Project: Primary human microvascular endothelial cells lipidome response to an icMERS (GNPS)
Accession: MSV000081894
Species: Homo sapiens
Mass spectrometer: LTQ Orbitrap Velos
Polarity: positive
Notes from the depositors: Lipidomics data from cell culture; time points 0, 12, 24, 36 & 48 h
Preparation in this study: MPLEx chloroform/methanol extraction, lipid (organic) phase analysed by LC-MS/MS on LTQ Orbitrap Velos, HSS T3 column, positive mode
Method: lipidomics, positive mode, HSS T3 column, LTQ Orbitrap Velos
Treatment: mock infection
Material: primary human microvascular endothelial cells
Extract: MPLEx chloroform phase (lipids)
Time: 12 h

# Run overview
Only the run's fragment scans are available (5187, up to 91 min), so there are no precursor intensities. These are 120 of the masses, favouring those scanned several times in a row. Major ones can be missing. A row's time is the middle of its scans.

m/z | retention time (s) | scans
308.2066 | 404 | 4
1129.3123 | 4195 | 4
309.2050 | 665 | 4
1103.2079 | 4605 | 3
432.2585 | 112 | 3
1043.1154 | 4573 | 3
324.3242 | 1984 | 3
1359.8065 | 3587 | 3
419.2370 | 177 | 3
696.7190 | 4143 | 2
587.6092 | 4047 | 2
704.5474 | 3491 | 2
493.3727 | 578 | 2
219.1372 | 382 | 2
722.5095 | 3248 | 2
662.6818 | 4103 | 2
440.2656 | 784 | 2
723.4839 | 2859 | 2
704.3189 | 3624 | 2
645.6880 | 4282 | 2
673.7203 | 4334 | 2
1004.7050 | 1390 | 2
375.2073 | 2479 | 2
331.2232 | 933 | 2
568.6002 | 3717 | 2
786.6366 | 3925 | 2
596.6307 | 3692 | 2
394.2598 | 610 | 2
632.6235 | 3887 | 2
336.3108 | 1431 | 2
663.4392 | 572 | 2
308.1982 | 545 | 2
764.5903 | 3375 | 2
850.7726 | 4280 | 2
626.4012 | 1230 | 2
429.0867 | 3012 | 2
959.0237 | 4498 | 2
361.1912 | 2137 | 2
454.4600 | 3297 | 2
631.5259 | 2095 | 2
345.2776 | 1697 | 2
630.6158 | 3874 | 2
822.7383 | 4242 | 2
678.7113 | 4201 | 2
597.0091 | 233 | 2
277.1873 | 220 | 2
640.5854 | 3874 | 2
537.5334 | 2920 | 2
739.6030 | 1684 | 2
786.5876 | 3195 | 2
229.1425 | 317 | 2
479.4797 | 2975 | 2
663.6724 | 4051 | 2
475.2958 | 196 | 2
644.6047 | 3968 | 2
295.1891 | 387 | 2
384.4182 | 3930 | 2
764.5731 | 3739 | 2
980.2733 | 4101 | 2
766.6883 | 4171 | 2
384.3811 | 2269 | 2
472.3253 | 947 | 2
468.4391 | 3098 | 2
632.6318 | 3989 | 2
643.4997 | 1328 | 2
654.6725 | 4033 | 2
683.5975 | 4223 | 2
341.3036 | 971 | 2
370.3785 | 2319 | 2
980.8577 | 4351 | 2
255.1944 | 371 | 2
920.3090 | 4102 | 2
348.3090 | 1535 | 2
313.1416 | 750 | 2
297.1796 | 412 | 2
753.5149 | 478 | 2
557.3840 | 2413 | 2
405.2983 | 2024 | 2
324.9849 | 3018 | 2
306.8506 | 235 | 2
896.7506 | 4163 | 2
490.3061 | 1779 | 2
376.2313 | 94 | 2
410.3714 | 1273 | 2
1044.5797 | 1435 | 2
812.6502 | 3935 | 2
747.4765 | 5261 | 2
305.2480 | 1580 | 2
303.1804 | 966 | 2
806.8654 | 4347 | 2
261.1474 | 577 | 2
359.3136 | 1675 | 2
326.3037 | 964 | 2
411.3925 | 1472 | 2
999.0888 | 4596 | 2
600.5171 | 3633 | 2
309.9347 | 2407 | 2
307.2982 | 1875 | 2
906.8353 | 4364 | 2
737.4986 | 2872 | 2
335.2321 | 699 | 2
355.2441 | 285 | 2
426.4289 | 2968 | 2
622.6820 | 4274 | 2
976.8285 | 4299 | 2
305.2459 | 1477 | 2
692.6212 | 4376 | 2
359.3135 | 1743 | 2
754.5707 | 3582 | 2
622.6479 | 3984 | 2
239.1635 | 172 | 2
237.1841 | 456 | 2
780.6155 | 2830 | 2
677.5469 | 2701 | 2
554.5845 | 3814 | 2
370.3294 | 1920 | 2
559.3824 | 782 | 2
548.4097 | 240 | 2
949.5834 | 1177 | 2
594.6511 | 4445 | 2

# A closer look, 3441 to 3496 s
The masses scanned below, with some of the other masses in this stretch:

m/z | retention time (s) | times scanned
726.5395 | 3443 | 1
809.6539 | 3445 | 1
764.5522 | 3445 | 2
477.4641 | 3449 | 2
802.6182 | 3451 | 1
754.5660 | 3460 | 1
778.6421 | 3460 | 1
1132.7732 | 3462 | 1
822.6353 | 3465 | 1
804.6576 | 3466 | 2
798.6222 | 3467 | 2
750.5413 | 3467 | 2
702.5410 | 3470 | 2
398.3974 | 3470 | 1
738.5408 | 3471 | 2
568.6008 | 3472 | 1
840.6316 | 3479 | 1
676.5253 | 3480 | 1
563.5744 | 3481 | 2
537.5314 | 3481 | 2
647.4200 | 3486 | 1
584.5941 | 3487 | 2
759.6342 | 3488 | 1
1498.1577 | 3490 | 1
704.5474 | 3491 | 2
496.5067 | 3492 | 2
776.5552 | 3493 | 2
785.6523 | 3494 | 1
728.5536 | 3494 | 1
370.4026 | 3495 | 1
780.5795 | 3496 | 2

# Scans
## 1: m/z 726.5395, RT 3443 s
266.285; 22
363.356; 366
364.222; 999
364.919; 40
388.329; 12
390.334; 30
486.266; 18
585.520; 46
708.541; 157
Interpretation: Ion formula probably C41H77NO7P+. (p = 0.82). Likely class: Glycerophospholipids.
Fragment ions:
- m/z 585.520 C39H69O3+
- m/z 364.222 C17H35NO5P+

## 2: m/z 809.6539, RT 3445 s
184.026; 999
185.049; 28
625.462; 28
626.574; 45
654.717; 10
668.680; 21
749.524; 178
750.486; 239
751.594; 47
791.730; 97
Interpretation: Tentatively the lipid SM 42:4;O2 (C47H89N2O6P, [M+H]+). A better scan would help confirm this. (p = 0.53).
Fragment ions:
- m/z 751.594 C45H84O6P+ loss of C2H6N2

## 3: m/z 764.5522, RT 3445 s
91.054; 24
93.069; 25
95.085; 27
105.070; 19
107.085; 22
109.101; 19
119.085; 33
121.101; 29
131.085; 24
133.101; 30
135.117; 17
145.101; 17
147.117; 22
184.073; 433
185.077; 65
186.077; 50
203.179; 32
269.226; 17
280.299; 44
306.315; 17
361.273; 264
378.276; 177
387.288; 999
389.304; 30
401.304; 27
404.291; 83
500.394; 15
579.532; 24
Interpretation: Ion formula C44H79NO7P+; adduct and structure open. (p = 1.00). Likely class: Glycerophospholipids.
Fragment ions:
- m/z 404.291 C21H43NO4P+
- m/z 387.288 C25H39O3+
- m/z 378.276 C19H41NO4P+
- m/z 361.273 C23H37O3+
- m/z 280.299 C19H38N+
- m/z 184.073 C5H15NO4P+

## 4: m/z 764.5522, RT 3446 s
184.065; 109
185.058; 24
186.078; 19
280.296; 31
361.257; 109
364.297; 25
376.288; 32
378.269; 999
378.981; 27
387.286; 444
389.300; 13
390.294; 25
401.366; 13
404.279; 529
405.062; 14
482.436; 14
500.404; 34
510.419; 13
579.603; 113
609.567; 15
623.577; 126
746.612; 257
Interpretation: Ion formula C44H79NO7P+; adduct and structure open. (p = 0.97). Likely class: Glycerophospholipids. A better scan would help confirm this.
Fragment ions:
- m/z 623.577 C43H75O2+
- m/z 404.279 C24H38NO4+
- m/z 387.286 C25H39O3+

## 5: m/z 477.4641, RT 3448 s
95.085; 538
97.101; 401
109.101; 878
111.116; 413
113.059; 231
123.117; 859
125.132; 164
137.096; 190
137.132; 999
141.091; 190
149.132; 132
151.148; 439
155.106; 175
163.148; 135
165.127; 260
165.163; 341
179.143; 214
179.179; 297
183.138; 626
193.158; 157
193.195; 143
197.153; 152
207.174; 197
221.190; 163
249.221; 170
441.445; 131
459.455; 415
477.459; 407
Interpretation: Ion formula C32H61O2+; adduct and structure open. (p = 0.95).
Fragment ions:
- m/z 459.455 C32H59O+ loss of H2O
- m/z 441.445 C32H57+ loss of 2 H2O
- m/z 249.221 C17H29O+
- m/z 221.190 C15H25O+
- m/z 207.174 C14H23O+
- m/z 197.153 C12H21O2+
- m/z 193.195 C14H25+
- m/z 193.158 C13H21O+
- m/z 183.138 C11H19O2+
- m/z 179.179 C13H23+
- m/z 179.143 C12H19O+
- m/z 165.163 C12H21+
- m/z 165.127 C11H17O+
- m/z 163.148 C12H19+
- m/z 155.106 C9H15O2+
- m/z 151.148 C11H19+
- m/z 149.132 C11H17+
- m/z 141.091 C8H13O2+
- m/z 137.132 C10H17+
- m/z 137.096 C9H13O+
- m/z 125.132 C9H17+
- m/z 123.117 C9H15+
- m/z 113.059 C6H9O2+
- m/z 111.116 C8H15+
- m/z 109.101 C8H13+
- m/z 97.101 C7H13+
- m/z 95.085 C7H11+

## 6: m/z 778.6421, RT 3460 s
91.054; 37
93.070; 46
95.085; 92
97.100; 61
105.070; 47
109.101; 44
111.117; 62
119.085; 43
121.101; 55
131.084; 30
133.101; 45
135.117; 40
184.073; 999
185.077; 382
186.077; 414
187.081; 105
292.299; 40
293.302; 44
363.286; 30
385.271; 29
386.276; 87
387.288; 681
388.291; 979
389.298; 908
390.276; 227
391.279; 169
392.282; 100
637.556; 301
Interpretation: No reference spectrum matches. No confident formula. By mass alone: 121.101 C9H13+, 111.117 C8H15+, 97.100 C7H13+, 95.085 C7H11+.

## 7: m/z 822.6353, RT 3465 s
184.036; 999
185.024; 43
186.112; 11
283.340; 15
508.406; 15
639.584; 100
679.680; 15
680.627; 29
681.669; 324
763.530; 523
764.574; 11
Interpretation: Ion C48H89NO7P+, likely [M+H]+ of C48H88NO7P; structure open. A better scan would help confirm this. (p = 0.73).
Fragment ions:
- m/z 184.036 C4H11NO5P+

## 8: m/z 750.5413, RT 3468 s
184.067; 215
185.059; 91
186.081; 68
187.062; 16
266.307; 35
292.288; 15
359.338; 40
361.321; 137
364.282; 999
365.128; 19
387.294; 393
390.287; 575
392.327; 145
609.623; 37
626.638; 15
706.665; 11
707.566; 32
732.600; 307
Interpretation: Ion formula probably C43H77NO7P+. (p = 0.61). Likely class: Glycerophospholipids.
Fragment ions:
- m/z 392.327 C21H47NO3P+
- m/z 364.282 C22H38NO3+
- m/z 185.059 C12H9O2+

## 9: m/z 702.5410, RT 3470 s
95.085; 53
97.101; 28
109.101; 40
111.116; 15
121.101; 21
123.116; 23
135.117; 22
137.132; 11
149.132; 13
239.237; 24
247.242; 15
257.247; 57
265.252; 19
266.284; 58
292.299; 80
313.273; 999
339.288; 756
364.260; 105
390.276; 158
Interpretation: Ion formula C39H77NO7P+; adduct and structure open. (p = 0.99). Likely class: Glycerophospholipids.
Fragment ions:
- m/z 390.276 C20H41NO4P+
- m/z 364.260 C18H39NO4P+
- m/z 339.288 C21H39O3+
- m/z 313.273 C19H37O3+
- m/z 292.299 C20H38N+
- m/z 266.284 C18H36N+
- m/z 257.247 C16H33O2+
- m/z 109.101 C8H13+
- m/z 95.085 C7H11+

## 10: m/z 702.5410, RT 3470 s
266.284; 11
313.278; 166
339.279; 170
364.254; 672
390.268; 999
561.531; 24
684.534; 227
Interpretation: Ion formula probably C39H77NO7P+. A better scan would help confirm this.

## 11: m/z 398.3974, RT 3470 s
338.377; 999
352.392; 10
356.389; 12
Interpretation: Ion C25H52NO2+, likely [M+H]+ of C25H51NO2; structure open. (p = 0.97).
Fragment ions:
- m/z 338.377 C23H48N+ loss of C2H4O2

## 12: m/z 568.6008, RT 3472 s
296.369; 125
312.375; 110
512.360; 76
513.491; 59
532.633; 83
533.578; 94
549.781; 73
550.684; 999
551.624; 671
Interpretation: Ion formula C37H78NO2+; adduct and structure open. A better scan would help confirm this.

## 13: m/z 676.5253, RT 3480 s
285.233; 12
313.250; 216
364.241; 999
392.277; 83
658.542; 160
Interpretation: Ion formula probably C37H75NO7P+. A better scan would help confirm this.

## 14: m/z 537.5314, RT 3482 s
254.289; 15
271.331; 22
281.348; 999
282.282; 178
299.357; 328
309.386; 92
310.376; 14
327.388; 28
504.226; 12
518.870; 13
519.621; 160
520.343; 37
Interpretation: Ion formula C34H69N2O2+; adduct and structure open. A better scan would help confirm this. Much of the strong signal is not assigned to this ion.

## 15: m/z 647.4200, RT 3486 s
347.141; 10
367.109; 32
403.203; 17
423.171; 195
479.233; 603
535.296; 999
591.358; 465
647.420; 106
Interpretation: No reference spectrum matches. Ranked ion formulas (unconfirmed): C30H63O14+, score 0.42. Neutral losses: C4H8 to 591.358.

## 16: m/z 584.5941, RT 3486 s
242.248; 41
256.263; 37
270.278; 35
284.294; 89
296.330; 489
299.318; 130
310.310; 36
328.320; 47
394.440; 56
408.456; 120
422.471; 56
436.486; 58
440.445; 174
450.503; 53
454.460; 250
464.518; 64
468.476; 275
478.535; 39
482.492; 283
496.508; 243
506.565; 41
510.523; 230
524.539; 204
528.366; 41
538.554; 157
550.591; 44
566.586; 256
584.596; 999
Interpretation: Ion formula probably C37H78NO3+. (p = 0.64).
Fragment ions:
- m/z 584.596 C37H78NO3+ precursor
- m/z 566.586 C37H76NO2+ loss of H2O
- m/z 538.554 C35H72NO2+ loss of C2H6O
- m/z 524.539 C34H70NO2+ loss of C3H8O
- m/z 510.523 C33H68NO2+ loss of C4H10O
- m/z 506.565 C35H72N+ loss of C2H6O3
- m/z 496.508 C32H66NO2+ loss of C5H12O
- m/z 482.492 C31H64NO2+
- m/z 478.535 C33H68N+
- m/z 468.476 C30H62NO2+
- m/z 464.518 C32H66N+
- m/z 454.460 C29H60NO2+
- m/z 450.503 C31H64N+
- m/z 440.445 C28H58NO2+
- m/z 436.486 C30H62N+
- m/z 422.471 C29H60N+
- m/z 408.456 C28H58N+
- m/z 394.440 C27H56N+
- m/z 328.320 C20H42NO2+
- m/z 310.310 C20H40NO+
- m/z 296.330 C20H42N+
- m/z 284.294 C18H38NO+
- m/z 270.278 C17H36NO+
- m/z 256.263 C16H34NO+
- m/z 242.248 C15H32NO+

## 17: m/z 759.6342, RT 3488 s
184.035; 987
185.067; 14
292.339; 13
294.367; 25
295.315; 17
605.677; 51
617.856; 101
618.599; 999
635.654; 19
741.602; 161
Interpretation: Ion formula probably C43H88N2O6P+. A better scan would help confirm this.

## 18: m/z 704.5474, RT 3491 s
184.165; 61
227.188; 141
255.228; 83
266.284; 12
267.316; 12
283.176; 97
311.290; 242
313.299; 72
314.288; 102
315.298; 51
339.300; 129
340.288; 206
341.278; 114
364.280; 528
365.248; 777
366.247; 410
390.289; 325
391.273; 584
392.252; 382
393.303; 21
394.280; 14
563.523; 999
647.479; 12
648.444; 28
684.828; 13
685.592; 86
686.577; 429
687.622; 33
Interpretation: Ion formula probably C39H77NO7P+. What was isolated is the M+2 isotope of that ion.

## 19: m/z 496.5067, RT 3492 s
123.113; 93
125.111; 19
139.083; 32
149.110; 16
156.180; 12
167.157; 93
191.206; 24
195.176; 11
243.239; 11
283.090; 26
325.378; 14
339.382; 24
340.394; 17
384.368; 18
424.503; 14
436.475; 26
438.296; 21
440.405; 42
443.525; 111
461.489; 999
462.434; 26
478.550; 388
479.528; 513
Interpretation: Ion formula probably C32H66NO2+. A better scan would help confirm this. Much of the strong signal is not assigned to this ion.

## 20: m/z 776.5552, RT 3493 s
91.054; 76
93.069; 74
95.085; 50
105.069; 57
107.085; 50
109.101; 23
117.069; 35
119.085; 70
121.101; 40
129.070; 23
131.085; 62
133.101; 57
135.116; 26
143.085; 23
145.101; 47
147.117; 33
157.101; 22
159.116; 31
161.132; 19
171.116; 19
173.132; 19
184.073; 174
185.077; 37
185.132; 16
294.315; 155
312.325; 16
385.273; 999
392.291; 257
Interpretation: Ion formula C45H79NO7P+; adduct and structure open. (p = 1.00).
Fragment ions:
- m/z 392.291 C20H43NO4P+
- m/z 385.273 C25H37O3+
- m/z 294.315 C20H40N+
- m/z 184.073 C5H15NO4P+
- m/z 145.101 C11H13+
- m/z 133.101 C10H13+
- m/z 131.085 C10H11+
- m/z 119.085 C9H11+
- m/z 107.085 C8H11+
- m/z 105.069 C8H9+
- m/z 95.085 C7H11+
- m/z 93.069 C7H9+
- m/z 91.054 C7H7+

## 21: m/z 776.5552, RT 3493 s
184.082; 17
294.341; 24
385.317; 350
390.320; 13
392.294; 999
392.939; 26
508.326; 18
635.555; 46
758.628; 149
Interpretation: Ion formula probably C45H79NO7P+. (p = 0.75).
Fragment ions:
- m/z 392.294 C27H38NO+

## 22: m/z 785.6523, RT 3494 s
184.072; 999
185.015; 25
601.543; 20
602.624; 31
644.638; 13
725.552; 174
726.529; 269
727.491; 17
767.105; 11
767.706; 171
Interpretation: Lipid: SM 40:2;O2 (C45H89N2O6P, [M+H]+).
Fragment ions:
- m/z 184.072 C5H15NO4P+

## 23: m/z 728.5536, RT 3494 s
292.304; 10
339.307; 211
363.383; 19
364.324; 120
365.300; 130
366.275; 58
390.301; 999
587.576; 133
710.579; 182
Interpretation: Tentatively the lipid PE 36:1 (C41H80NO8P, [M+H-H2O]+). A better scan would help confirm this. (p = 0.54).
Fragment ions:
- m/z 587.576 C40H75O2+
- m/z 390.301 C24H40NO3+
- m/z 366.275 C18H41NO4P+

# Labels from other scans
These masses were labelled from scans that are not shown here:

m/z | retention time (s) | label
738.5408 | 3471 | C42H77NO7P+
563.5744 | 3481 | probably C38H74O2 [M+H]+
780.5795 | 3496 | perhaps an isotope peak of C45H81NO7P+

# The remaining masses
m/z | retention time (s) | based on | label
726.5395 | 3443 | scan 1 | tentatively C41H77NO7P+
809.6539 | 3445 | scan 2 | tentatively SM 42:4;O2, C47H89N2O6P [M+H]+
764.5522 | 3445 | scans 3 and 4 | C44H79NO7P+
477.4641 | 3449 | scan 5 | C32H61O2+
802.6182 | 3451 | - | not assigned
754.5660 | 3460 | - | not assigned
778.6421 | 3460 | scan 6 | not assigned
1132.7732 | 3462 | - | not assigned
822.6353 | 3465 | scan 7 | probably C48H88NO7P [M+H]+
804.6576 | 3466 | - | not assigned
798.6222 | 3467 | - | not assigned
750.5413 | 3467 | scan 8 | tentatively C43H77NO7P+
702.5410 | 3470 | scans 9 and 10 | C39H77NO7P+
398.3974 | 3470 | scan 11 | probably C25H51NO2 [M+H]+
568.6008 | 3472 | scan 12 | probably C37H78NO2+
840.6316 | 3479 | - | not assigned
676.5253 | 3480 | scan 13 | tentatively C37H75NO7P+
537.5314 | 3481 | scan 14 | probably C34H69N2O2+ (the spectrum may be mixed)
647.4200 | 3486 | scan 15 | not assigned
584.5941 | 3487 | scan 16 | tentatively C37H78NO3+
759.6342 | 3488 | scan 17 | tentatively C43H88N2O6P+
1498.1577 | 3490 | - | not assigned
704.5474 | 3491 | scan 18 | perhaps an isotope peak of C39H77NO7P+
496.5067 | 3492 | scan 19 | tentatively C32H66NO2+ (the spectrum may be mixed)
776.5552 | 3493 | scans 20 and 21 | C45H79NO7P+
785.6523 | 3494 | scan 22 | SM 40:2;O2, C45H89N2O6P [M+H]+
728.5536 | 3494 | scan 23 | tentatively PE 36:1, C41H80NO8P [M+H-H2O]+
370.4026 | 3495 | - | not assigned